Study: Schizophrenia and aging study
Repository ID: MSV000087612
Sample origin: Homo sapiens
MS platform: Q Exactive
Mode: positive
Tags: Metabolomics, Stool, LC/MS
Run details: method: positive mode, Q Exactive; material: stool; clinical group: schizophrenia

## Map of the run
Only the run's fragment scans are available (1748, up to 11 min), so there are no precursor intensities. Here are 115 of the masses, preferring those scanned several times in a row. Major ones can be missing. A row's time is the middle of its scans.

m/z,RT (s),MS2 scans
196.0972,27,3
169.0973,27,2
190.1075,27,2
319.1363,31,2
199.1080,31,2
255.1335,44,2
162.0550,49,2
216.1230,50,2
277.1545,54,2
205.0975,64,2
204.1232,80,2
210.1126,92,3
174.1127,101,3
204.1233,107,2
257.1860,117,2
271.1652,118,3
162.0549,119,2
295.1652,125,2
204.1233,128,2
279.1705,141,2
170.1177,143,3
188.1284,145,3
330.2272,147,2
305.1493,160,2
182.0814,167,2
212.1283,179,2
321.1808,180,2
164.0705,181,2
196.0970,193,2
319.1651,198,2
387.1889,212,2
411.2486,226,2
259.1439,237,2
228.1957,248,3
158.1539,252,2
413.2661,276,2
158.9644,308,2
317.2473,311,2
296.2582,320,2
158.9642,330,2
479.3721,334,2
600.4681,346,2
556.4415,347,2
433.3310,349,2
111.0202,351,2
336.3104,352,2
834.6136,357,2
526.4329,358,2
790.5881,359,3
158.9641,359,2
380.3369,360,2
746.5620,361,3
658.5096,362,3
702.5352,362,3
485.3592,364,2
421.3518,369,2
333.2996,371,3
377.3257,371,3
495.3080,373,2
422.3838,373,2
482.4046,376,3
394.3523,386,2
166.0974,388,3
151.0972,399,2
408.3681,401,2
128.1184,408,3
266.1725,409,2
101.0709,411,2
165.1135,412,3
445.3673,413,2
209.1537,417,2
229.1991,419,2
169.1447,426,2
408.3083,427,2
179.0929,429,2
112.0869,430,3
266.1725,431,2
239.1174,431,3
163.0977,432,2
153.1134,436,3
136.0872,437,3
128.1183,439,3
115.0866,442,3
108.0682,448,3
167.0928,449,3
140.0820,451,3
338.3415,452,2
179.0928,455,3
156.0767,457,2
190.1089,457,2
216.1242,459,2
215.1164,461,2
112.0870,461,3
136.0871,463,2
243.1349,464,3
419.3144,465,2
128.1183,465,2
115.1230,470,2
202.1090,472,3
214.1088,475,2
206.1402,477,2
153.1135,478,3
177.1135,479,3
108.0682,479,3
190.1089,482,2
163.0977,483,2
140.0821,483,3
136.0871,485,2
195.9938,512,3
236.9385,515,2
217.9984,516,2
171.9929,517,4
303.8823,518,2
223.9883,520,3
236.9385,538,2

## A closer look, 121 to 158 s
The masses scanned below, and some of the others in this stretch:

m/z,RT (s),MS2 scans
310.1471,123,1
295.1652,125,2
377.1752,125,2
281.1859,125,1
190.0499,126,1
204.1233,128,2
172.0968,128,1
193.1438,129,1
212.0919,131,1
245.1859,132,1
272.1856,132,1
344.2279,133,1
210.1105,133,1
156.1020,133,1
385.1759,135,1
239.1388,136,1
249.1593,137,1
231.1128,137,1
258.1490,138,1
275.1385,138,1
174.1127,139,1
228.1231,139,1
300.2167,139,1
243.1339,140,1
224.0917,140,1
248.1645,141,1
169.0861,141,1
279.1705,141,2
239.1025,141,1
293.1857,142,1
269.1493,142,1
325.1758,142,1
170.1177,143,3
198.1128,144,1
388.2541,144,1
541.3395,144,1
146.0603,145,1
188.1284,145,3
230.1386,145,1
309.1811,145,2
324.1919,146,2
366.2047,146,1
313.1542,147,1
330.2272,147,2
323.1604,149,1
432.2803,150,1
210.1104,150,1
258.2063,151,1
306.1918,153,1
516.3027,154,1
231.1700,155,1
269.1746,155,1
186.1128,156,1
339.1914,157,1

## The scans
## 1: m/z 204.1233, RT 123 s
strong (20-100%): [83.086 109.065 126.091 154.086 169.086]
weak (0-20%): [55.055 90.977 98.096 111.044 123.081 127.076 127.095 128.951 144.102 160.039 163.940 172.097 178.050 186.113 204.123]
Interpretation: Composition C9H18NO4+; not identified further.
Annotated peaks:
204.123: C9H18NO4+ precursor
186.113: C9H16NO3+ (loss of H2O)
172.097: C8H14NO3+ (loss of CH4O)
169.086: C9H13O3+ (loss of H2O + NH3)
154.086: C8H12NO2+
144.102: C7H14NO2+ (loss of C2H4O2)
127.076: C7H11O2+ (loss of C2H7NO2)
126.091: C7H12NO+ (loss of C2H6O3)
123.081: C8H11O+
111.044: C6H7O2+
109.065: C7H9O+
98.096: C6H12N+ (loss of C3H6O4)
83.086: C6H11+ (loss of C3H7NO4)
55.055: C4H7+ (loss of C5H11NO4)

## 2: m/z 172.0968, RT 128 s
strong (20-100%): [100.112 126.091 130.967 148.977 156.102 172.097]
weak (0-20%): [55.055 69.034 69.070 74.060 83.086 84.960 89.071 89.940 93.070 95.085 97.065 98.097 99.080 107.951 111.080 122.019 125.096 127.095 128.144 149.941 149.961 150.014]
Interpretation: Composition C8H14NO3+; not identified further.
Annotated peaks:
172.097: C8H14NO3+ precursor
126.091: C7H12NO+ (loss of CH2O2)
111.080: C7H11O+ (loss of CH3NO2)
100.112: C6H14N+ (loss of C2O3)
99.080: C6H11O+ (loss of C2H3NO2)
98.097: C6H12N+ (loss of C2H2O3)
97.065: C6H9O+ (loss of C2H5NO2)
95.085: C7H11+ (loss of CH3NO3)
93.070: C7H9+ (loss of CH5NO3)
83.086: C6H11+ (loss of C2H3NO3)
74.060: C3H8NO+ (loss of C5H6O2)
69.070: C5H9+ (loss of C3H5NO3)
69.034: C4H5O+ (loss of C4H9NO2)
55.055: C4H7+ (loss of C4H7NO3)

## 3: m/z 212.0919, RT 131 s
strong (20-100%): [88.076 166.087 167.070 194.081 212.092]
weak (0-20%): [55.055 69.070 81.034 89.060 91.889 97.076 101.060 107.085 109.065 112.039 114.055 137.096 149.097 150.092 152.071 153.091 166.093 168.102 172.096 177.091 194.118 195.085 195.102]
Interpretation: Ion C10H14NO4+, likely [M+H]+ of C10H13NO4; structure open.
Annotated peaks:
212.092: C10H14NO4+ precursor
194.081: C10H12NO3+ (loss of H2O)
168.102: C9H14NO2+ (loss of CO2)
167.070: C9H11O3+ (loss of CH3NO)
166.087: C9H12NO2+ (loss of CH2O2)
153.091: C9H13O2+ (loss of CHNO2)
152.071: C8H10NO2+ (loss of C2H4O2)
150.092: C9H12NO+ (loss of CH2O3)
137.096: C9H13O+ (loss of CHNO3)
114.055: C5H8NO2+ (loss of C5H6O2)
112.039: C5H6NO2+ (loss of C5H8O2)
109.065: C7H9O+ (loss of C3H5NO3)
107.085: C8H11+ (loss of C2H3NO4)
101.060: C5H9O2+ (loss of C5H5NO2)
89.060: C4H9O2+ (loss of C6H5NO2)
88.076: C4H10NO+ (loss of C6H4O3)
81.034: C5H5O+ (loss of C5H9NO3)
69.070: C5H9+ (loss of C5H5NO4)
55.055: C4H7+ (loss of C6H7NO4)

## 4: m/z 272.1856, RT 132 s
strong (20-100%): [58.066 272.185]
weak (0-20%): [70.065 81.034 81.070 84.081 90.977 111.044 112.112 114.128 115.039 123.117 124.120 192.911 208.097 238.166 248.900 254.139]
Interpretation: Ion C14H26NO4+, likely [M+H]+ of C14H25NO4; structure open.
Possible structures for C14H25NO4 [M+H]+ (probability):
0.25 COC(=O)CCC(=O)OC1CC(C)(C)NC(C)(C)C1
0.23 CC1(C)CC(OC(=O)CCCC(=O)O)CC(C)(C)N1
0.04 CC(CC(=O)OC1CC(C)(C)NC(C)(C)C1)C(=O)O
0.48 something else
Annotated peaks:
272.185: C14H26NO4+ precursor
123.117: C9H15+ (loss of C5H11NO4)
115.039: C5H7O3+ (loss of C9H19NO)
114.128: C7H16N+ (loss of C7H10O4)
112.112: C7H14N+ (loss of C7H12O4)
111.044: C6H7O2+ (loss of C8H19NO2)
84.081: C5H10N+ (loss of C9H16O4)
81.070: C6H9+ (loss of C8H17NO4)
81.034: C5H5O+ (loss of C9H21NO3)
70.065: C4H8N+
58.066: C3H8N+

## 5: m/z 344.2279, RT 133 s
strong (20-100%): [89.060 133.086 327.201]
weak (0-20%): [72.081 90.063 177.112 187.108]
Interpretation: heptaethylene glycol, OCCOCCOCCOCCOCCOCCOCCO; C14H30O8, [M+NH4]+. No standard was run. Likely class: Organooxygen compounds.
Possible structures for C14H30O8 [M+NH4]+ (probability):
0.95 heptaethylene glycol, OCCOCCOCCOCCOCCOCCOCCO
0.05 something else
Annotated peaks:
327.201: C14H31O8+ (loss of NH3)
177.112: C8H17O4+ (piece *CCOCCOCCOCCO)
133.086: C6H13O3+ (piece *CCOCCOCCO)
89.060: C4H9O2+ (piece *CCOCCO)

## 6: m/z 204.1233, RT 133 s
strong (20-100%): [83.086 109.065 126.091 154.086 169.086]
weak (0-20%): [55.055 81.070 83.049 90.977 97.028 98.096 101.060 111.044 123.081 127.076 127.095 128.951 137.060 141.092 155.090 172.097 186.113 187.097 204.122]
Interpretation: Composition C9H18NO4+; not identified further.
Annotated peaks:
204.122: C9H18NO4+ precursor
187.097: C9H15O4+ (loss of NH3)
186.113: C9H16NO3+ (loss of H2O)
172.097: C8H14NO3+ (loss of CH4O)
169.086: C9H13O3+ (loss of H2O + NH3)
154.086: C8H12NO2+
141.092: C8H13O2+ (loss of CH5NO2)
137.060: C8H9O2+
127.076: C7H11O2+ (loss of C2H7NO2)
126.091: C7H12NO+ (loss of C2H6O3)
123.081: C8H11O+
111.044: C6H7O2+
109.065: C7H9O+
101.060: C5H9O2+ (loss of C4H9NO2)
98.096: C6H12N+ (loss of C3H6O4)
97.028: C5H5O2+
83.086: C6H11+ (loss of C3H7NO4)
83.049: C5H7O+ (loss of C4H11NO3)
81.070: C6H9+ (loss of C3H9NO4)
55.055: C4H7+ (loss of C5H11NO4)

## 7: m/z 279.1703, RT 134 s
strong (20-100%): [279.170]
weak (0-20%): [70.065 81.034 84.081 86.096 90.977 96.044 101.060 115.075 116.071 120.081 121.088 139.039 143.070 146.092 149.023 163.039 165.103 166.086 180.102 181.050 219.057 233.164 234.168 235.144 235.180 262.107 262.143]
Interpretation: Ion C15H23N2O3+, likely [M+H]+ of C15H22N2O3; structure open.
Annotated peaks:
279.170: C15H23N2O3+ precursor
235.180: C14H23N2O+ (loss of CO2)
235.144: C13H19N2O2+ (loss of C2H4O)
233.164: C14H21N2O+ (loss of CH2O2)
180.102: C10H14NO2+ (loss of C5H9NO)
166.086: C9H12NO2+ (loss of C6H11NO)
165.103: C9H13N2O+ (loss of C6H10O2)
163.039: C9H7O3+ (loss of C6H16N2)
149.023: C8H5O3+ (loss of C7H18N2)
143.070: C7H11O3+ (loss of C8H12N2)
139.039: C7H7O3+ (loss of C8H16N2)
121.088: C8H11N+•
120.081: C8H10N+ (loss of C7H13NO3)
116.071: C5H10NO2+ (loss of C10H13NO)
115.075: C6H11O2+ (loss of C9H12N2O)
101.060: C5H9O2+ (loss of C10H14N2O)
96.044: C5H6NO+ (loss of C10H17NO2)
86.096: C5H12N+ (loss of C10H11NO3)
84.081: C5H10N+ (loss of C10H13NO3)
81.034: C5H5O+ (loss of C10H18N2O2)
70.065: C4H8N+

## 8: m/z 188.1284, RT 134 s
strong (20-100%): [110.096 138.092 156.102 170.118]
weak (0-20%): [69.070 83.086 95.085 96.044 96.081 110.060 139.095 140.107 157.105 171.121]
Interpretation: Ion C9H18NO3+, likely [M+H]+ of C9H17NO3; structure open.
Annotated peaks:
170.118: C9H16NO2+ (loss of H2O)
156.102: C8H14NO2+ (loss of CH4O)
140.107: C8H14NO+ (loss of CH4O2)
138.092: C8H12NO+
110.096: C7H12N+ (loss of C2H6O3)
110.060: C6H8NO+
96.081: C6H10N+ (loss of C3H8O3)
96.044: C5H6NO+
95.085: C7H11+ (loss of C2H7NO3)
83.086: C6H11+ (loss of C3H7NO3)
69.070: C5H9+ (loss of C4H9NO3)

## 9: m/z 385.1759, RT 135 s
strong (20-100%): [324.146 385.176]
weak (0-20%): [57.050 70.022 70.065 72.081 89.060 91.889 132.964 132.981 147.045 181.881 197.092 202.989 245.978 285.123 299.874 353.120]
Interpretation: Small ions: 89.060 C4H9O2+, 72.081 C4H10N+, 70.065 C4H8N+. Possible markers: 89.060 (polyethylene glycol unit), 70.065 (proline immonium). Formula: undetermined. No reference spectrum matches.

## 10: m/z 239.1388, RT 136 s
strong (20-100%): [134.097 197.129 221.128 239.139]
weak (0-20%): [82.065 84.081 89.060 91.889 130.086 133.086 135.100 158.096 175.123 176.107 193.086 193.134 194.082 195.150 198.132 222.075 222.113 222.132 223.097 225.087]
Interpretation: Ion C12H19N2O3+, likely [M+H]+ of C12H18N2O3; structure open. Likely class: Carboxylic acids and derivatives.
Possible structures for C12H18N2O3 [M+H]+ (probability):
0.13 CC(=O)NC(CCCCn1cccc1)C(=O)O (in silico)
0.06 CC(=O)c1cccn1CCCCC(N)C(=O)O (in silico)
0.81 something else
Annotated peaks:
239.139: C12H19N2O3+ precursor
222.113: C12H16NO3+ (loss of NH3)
221.128: C12H17N2O2+ (loss of H2O)
197.129: C10H17N2O2+ (loss of C2H2O)
195.150: C11H19N2O+ (loss of CO2)
194.082: C10H12NO3+ (loss of C2H7N)
193.134: C11H17N2O+ (loss of CH2O2)
193.086: C11H13O3+ (loss of CH6N2)
176.107: C11H14NO+ (loss of CH5NO2)
175.123: C11H15N2+ (loss of CH2O2 + H2O)
158.096: C11H12N+
134.097: C9H12N+ (loss of C3H7NO3)
130.086: C6H12NO2+ (loss of C6H7NO)
84.081: C5H10N+ (loss of C7H9NO3)
82.065: C5H8N+ (loss of C7H11NO3)

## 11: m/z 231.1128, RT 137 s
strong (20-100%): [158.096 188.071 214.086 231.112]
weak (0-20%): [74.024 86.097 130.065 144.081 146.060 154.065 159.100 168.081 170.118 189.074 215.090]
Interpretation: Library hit: Tetrahydroharman-3-carboxylic acid; C13H14N2O2; [M+H]+; CC1NC(C(=O)O)Cc2c1[nH]c1ccccc21.
Annotated peaks:
231.112: C13H15N2O2+ precursor
214.086: C13H12NO2+ (loss of NH3)
188.071: C11H10NO2+ (loss of C2H5N)
168.081: C12H10N+ (loss of CH5NO2)
158.096: C11H12N+ (loss of C2H3NO2)
154.065: C11H8N+ (loss of C2H7NO2)
146.060: C9H8NO+ (loss of C4H7NO)
144.081: C10H10N+ (loss of C3H5NO2)
130.065: C9H8N+ indolylmethyl (quinolinium)
74.024: C2H4NO2+ (loss of C11H11N)

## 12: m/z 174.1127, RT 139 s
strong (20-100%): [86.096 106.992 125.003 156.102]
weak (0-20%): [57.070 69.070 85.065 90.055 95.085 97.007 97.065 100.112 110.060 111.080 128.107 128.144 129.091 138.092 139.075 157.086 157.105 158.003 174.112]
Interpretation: Ion C8H16NO3+, likely [M+H]+ of C8H15NO3; structure open.
Possible structures for C8H15NO3 [M+H]+ (probability):
0.08 N-acetyl-l-leucine, CC(=O)NC(CC(C)C)C(=O)O
0.04 acetyl (2S,3S)-2-amino-3-methylpentanoate, CCC(C)C(N)C(=O)OC(C)=O
0.04 N-Acetyl-allo-isoleucine, CCC(C)C(NC(C)=O)C(=O)O
0.03 N-acetyl-d-norleucine, CCCCC(NC(C)=O)C(=O)O
0.81 something else
Annotated peaks:
174.112: C8H16NO3+ precursor
157.086: C8H13O3+ (loss of NH3)
156.102: C8H14NO2+ (loss of H2O)
139.075: C8H11O2+ (loss of H2O + NH3)
138.092: C8H12NO+ (loss of 2 H2O)
129.091: C7H13O2+ (loss of CH3NO)
128.107: C7H14NO+ (loss of CH2O2)
111.080: C7H11O+ (loss of CH5NO2)
110.060: C6H8NO+
100.112: C6H14N+ (loss of C2H2O3)
97.065: C6H9O+ (loss of C2H7NO2)
95.085: C7H11+ (loss of CH5NO3)
90.055: C3H8NO2+ (loss of C5H8O)
86.096: C5H12N+ (loss of C3H4O3)
85.065: C5H9O+ (loss of C3H7NO2)
69.070: C5H9+ (loss of C3H7NO3)
57.070: C4H9+ (loss of C4H7NO3)

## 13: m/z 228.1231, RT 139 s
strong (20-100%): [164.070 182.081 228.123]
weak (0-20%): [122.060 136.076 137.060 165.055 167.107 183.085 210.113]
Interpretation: Composition C11H18NO4+; not identified further.
Annotated peaks:
228.123: C11H18NO4+ precursor
210.113: C11H16NO3+ (loss of H2O)
182.081: C9H12NO3+ (loss of C2H6O)
167.107: C10H15O2+ (loss of CH3NO2)
165.055: C9H9O3+
164.070: C9H10NO2+
137.060: C8H9O2+ (loss of C3H9NO2)
136.076: C8H10NO+ (loss of C3H8O3)
122.060: C7H8NO+ (loss of C4H10O3)

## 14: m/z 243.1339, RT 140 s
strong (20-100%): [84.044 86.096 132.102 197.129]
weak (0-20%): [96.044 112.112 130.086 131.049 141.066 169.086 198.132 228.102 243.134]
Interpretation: Level 3: related to the [M+H]+ ion of Pyroglutamylvaline, CC(C)C(NC(=O)C1CCC(=O)N1)C(=O)O, with +CH2 (+14.0157 Da). Ion C11H19N2O4+, neutral C11H18N2O4. Reads as one more CH2 (methylated form or homolog). The scaffold is a hypothesis.
Annotated peaks:
243.134: C11H19N2O4+ precursor
197.129: C10H17N2O2+ (loss of CH2O2)
132.102: C6H14NO2+ (loss of C5H5NO2)
130.086: C6H12NO2+ (loss of C5H7NO2)
86.096: C5H12N+ (loss of C6H7NO4)
84.044: C4H6NO+ (loss of C7H13NO3)

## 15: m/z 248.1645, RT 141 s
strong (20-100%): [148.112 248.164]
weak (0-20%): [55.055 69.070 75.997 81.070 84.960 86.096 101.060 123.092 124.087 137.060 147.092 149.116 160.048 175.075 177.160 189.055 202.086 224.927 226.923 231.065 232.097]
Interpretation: Composition C15H22NO2+; not identified further.
Annotated peaks:
248.164: C15H22NO2+ precursor
175.075: C11H11O2+ (loss of C4H11N)
148.112: C10H14N+ (loss of C5H8O2)
137.060: C8H9O2+ (loss of C7H13N)
101.060: C5H9O2+ (loss of C10H13N)
86.096: C5H12N+ (loss of C10H10O2)
81.070: C6H9+ (loss of C9H13NO2)
69.070: C5H9+ (loss of C10H13NO2)
55.055: C4H7+ (loss of C11H15NO2)

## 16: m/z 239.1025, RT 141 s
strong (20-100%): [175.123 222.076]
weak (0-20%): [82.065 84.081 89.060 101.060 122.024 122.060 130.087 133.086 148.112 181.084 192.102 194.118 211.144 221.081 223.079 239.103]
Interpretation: Composition C11H15N2O4+; not identified further.
Annotated peaks:
239.103: C11H15N2O4+ precursor
222.076: C11H12NO4+ (loss of NH3)
148.112: C10H14N+ (loss of CHNO4)
130.087: C6H12NO2+ (loss of C5H3NO2)
122.060: C7H8NO+ (loss of C4H7NO3)
122.024: C6H4NO2+ (loss of C5H11NO2)
101.060: C5H9O2+ (loss of C6H6N2O2)
89.060: C4H9O2+ (loss of C7H6N2O2)
84.081: C5H10N+ (loss of C6H5NO4)
82.065: C5H8N+ (loss of C6H7NO4)

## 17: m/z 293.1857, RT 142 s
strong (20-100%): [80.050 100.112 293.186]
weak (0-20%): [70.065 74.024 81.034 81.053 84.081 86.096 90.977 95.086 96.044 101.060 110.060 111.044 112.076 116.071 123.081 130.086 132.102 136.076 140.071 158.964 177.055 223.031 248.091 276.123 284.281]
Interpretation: Composition C16H25N2O3+; not identified further.
Possible structures for C16H25N2O3 [M]+ (probability):
0.20 CC(C)CC(NC(=O)CCCC[n+]1ccccc1)C(=O)O
0.80 something else
Annotated peaks:
293.186: C16H25N2O3+ precursor
177.055: C10H9O3+ (loss of C6H16N2)
140.071: C7H10NO2+ (loss of C9H15NO)
136.076: C8H10NO+ (loss of C8H15NO2)
132.102: C6H14NO2+ (loss of C10H11NO)
130.086: C6H12NO2+ (loss of C10H13NO)
123.081: C8H11O+ (loss of C8H14N2O2)
116.071: C5H10NO2+ (loss of C11H15NO)
112.076: C6H10NO+ (loss of C10H15NO2)
111.044: C6H7O2+ (loss of C10H18N2O)
110.060: C6H8NO+ (loss of C10H17NO2)
101.060: C5H9O2+ (loss of C11H16N2O)
100.112: C6H14N+ (loss of C10H11NO3)
96.044: C5H6NO+ (loss of C11H19NO2)
95.086: C7H11+ (loss of C9H14N2O3)
86.096: C5H12N+
84.081: C5H10N+
81.034: C5H5O+
80.050: C5H6N+
74.024: C2H4NO2+
70.065: C4H8N+

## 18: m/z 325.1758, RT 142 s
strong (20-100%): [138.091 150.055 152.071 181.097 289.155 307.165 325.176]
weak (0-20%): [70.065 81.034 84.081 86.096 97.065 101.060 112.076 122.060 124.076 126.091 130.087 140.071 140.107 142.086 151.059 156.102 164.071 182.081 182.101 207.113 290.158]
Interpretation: Tentative composition C16H25N2O5+.
Annotated peaks:
325.176: C16H25N2O5+ precursor
307.165: C16H23N2O4+ (loss of H2O)
289.155: C16H21N2O3+ (loss of 2 H2O)
207.113: C11H15N2O2+ (loss of C5H10O3)
182.081: C9H12NO3+ (loss of C7H13NO2)
181.097: C9H13N2O2+ (loss of C7H12O3)
164.071: C9H10NO2+ (loss of C7H15NO3)
156.102: C8H14NO2+ (loss of C8H11NO3)
152.071: C8H10NO2+ (loss of C8H15NO3)
150.055: C8H8NO2+ (loss of C8H17NO3)
142.086: C7H12NO2+ (loss of C9H13NO3)
140.107: C8H14NO+ (loss of C8H11NO4)
140.071: C7H10NO2+ (loss of C9H15NO3)
138.091: C8H12NO+ (loss of C8H13NO4)
130.087: C6H12NO2+ (loss of C10H13NO3)
126.091: C7H12NO+ (loss of C9H13NO4)
124.076: C7H10NO+
122.060: C7H8NO+
112.076: C6H10NO+
101.060: C5H9O2+
97.065: C6H9O+
86.096: C5H12N+
84.081: C5H10N+
81.034: C5H5O+
70.065: C4H8N+

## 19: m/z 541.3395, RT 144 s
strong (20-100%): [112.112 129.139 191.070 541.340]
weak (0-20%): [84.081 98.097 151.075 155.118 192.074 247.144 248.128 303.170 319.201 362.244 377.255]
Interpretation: Ion C30H45N4O5+, likely [M+H]+ of C30H44N4O5; structure open.
Annotated peaks:
541.340: C30H45N4O5+ precursor
377.255: C20H33N4O3+ (loss of C10H12O2)
362.244: C20H32N3O3+ (loss of C10H13NO2)
319.201: C18H27N2O3+
303.170: C17H23N2O3+
248.128: C14H18NO3+
247.144: C14H19N2O2+
191.070: C11H11O3+
155.118: C8H15N2O+
151.075: C9H11O2+
129.139: C7H17N2+
112.112: C7H14N+
98.097: C6H12N+
84.081: C5H10N+

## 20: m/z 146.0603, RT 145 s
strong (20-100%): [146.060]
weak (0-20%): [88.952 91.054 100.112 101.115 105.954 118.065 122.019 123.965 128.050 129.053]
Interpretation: Composition C9H8NO+; not identified further.
Annotated peaks:
146.060: C9H8NO+ precursor
128.050: C9H6N+ (loss of H2O)
118.065: C8H8N+ (loss of CO)
91.054: C7H7+ (loss of C2HNO)

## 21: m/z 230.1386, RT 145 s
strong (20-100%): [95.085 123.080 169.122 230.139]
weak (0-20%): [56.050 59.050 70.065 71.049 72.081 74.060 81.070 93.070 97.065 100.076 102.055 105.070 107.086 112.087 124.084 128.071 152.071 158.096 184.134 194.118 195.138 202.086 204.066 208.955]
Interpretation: Ion C11H20NO4+, likely [M+H]+ of C11H19NO4; structure open.
Annotated peaks:
230.139: C11H20NO4+ precursor
194.118: C11H16NO2+ (loss of 2 H2O)
184.134: C10H18NO2+ (loss of CH2O2)
169.122: C10H17O2+ (loss of CH3NO2)
158.096: C11H12N+
152.071: C8H10NO2+
128.071: C6H10NO2+ (loss of C5H10O2)
123.080: C8H11O+ (loss of C3H9NO3)
107.086: C8H11+ (loss of C3H9NO4)
105.070: C8H9+
102.055: C4H8NO2+ (loss of C7H12O2)
100.076: C5H10NO+ (loss of C6H10O3)
97.065: C6H9O+ (loss of C5H11NO3)
95.085: C7H11+ (loss of C4H9NO4)
93.070: C7H9+ (loss of C4H11NO4)
81.070: C6H9+ (loss of C5H11NO4)
74.060: C3H8NO+ (loss of C8H12O3)
72.081: C4H10N+ (loss of C7H10O4)
71.049: C4H7O+ (loss of C7H13NO3)
70.065: C4H8N+ (loss of C7H12O4)
59.050: C3H7O+ (loss of C8H13NO3)
56.050: C3H6N+ (loss of C8H14O4)

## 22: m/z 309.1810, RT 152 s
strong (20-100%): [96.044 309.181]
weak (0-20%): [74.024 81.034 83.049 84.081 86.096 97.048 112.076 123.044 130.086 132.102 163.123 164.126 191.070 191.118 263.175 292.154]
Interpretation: Tentative composition C16H25N2O4+.
Annotated peaks:
309.181: C16H25N2O4+ precursor
292.154: C16H22NO4+ (loss of NH3)
263.175: C15H23N2O2+ (loss of CH2O2)
191.118: C11H15N2O+ (loss of C5H10O3)
191.070: C11H11O3+ (loss of C5H14N2O)
163.123: C10H15N2+ (loss of C6H10O4)
132.102: C6H14NO2+ (loss of C10H11NO2)
130.086: C6H12NO2+ (loss of C10H13NO2)
123.044: C7H7O2+ (loss of C9H18N2O2)
112.076: C6H10NO+ (loss of C10H15NO3)
96.044: C5H6NO+
86.096: C5H12N+
84.081: C5H10N+
83.049: C5H7O+
81.034: C5H5O+
74.024: C2H4NO2+

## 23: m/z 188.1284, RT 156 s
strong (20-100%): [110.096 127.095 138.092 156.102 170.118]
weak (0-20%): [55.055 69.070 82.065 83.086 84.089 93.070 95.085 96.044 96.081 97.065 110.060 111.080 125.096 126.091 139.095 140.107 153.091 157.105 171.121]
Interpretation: Ion C9H18NO3+, likely [M+H]+ of C9H17NO3; structure open.
Annotated peaks:
170.118: C9H16NO2+ (loss of H2O)
156.102: C8H14NO2+ (loss of CH4O)
153.091: C9H13O2+ (loss of H2O + NH3)
140.107: C8H14NO+ (loss of CH4O2)
138.092: C8H12NO+
126.091: C7H12NO+ (loss of C2H6O2)
125.096: C8H13O+ (loss of CH5NO2)
111.080: C7H11O+ (loss of C2H7NO2)
110.096: C7H12N+ (loss of C2H6O3)
110.060: C6H8NO+
97.065: C6H9O+ (loss of C3H9NO2)
96.081: C6H10N+ (loss of C3H8O3)
96.044: C5H6NO+
95.085: C7H11+ (loss of C2H7NO3)
93.070: C7H9+
83.086: C6H11+ (loss of C3H7NO3)
82.065: C5H8N+ (loss of C4H10O3)
69.070: C5H9+ (loss of C4H9NO3)
55.055: C4H7+ (loss of C5H11NO3)

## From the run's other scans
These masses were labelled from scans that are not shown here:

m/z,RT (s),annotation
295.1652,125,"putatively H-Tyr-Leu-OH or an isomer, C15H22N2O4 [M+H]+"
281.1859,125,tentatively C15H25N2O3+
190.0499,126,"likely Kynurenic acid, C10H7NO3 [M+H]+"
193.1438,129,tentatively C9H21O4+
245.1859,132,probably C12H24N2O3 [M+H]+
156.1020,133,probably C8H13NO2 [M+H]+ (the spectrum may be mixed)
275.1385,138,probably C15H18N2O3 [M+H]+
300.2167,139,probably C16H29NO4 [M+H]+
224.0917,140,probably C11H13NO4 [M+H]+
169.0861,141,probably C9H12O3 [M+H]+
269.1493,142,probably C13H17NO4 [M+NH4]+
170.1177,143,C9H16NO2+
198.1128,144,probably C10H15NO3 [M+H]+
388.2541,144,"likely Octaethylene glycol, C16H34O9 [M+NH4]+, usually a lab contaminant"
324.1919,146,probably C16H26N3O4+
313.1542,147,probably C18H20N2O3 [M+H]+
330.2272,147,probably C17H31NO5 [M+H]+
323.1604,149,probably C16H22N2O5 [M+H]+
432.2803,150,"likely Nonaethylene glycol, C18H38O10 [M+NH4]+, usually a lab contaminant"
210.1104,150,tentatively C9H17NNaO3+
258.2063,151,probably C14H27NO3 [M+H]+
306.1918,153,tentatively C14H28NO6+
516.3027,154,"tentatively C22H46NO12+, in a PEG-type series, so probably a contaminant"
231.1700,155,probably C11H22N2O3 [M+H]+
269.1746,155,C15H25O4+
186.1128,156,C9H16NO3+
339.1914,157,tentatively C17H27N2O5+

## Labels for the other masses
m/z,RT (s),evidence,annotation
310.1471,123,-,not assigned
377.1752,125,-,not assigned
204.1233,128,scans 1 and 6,C9H18NO4+
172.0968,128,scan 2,C8H14NO3+
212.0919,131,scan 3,probably C10H13NO4 [M+H]+
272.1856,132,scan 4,probably C14H25NO4 [M+H]+
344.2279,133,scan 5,"heptaethylene glycol, C14H30O8 [M+NH4]+, usually a lab contaminant"
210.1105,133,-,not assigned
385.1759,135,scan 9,not assigned
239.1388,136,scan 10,probably C12H18N2O3 [M+H]+
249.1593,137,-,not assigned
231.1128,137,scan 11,"putatively Tetrahydroharman-3-carboxylic acid, C13H14N2O2 [M+H]+"
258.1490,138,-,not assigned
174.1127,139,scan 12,probably C8H15NO3 [M+H]+
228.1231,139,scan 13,C11H18NO4+
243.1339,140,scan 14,probably C11H18N2O4 [M+H]+
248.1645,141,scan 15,C15H22NO2+
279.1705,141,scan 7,probably C15H22N2O3 [M+H]+
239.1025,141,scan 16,C11H15N2O4+
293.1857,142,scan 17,C16H25N2O3+
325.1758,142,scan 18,tentatively C16H25N2O5+
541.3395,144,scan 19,probably C30H44N4O5 [M+H]+
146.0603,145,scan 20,C9H8NO+
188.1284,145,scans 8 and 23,probably C9H17NO3 [M+H]+
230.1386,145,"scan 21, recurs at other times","probably C11H19NO4 [M+H]+ (perhaps background, or a peak's tail)"
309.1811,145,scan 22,tentatively C16H25N2O4+
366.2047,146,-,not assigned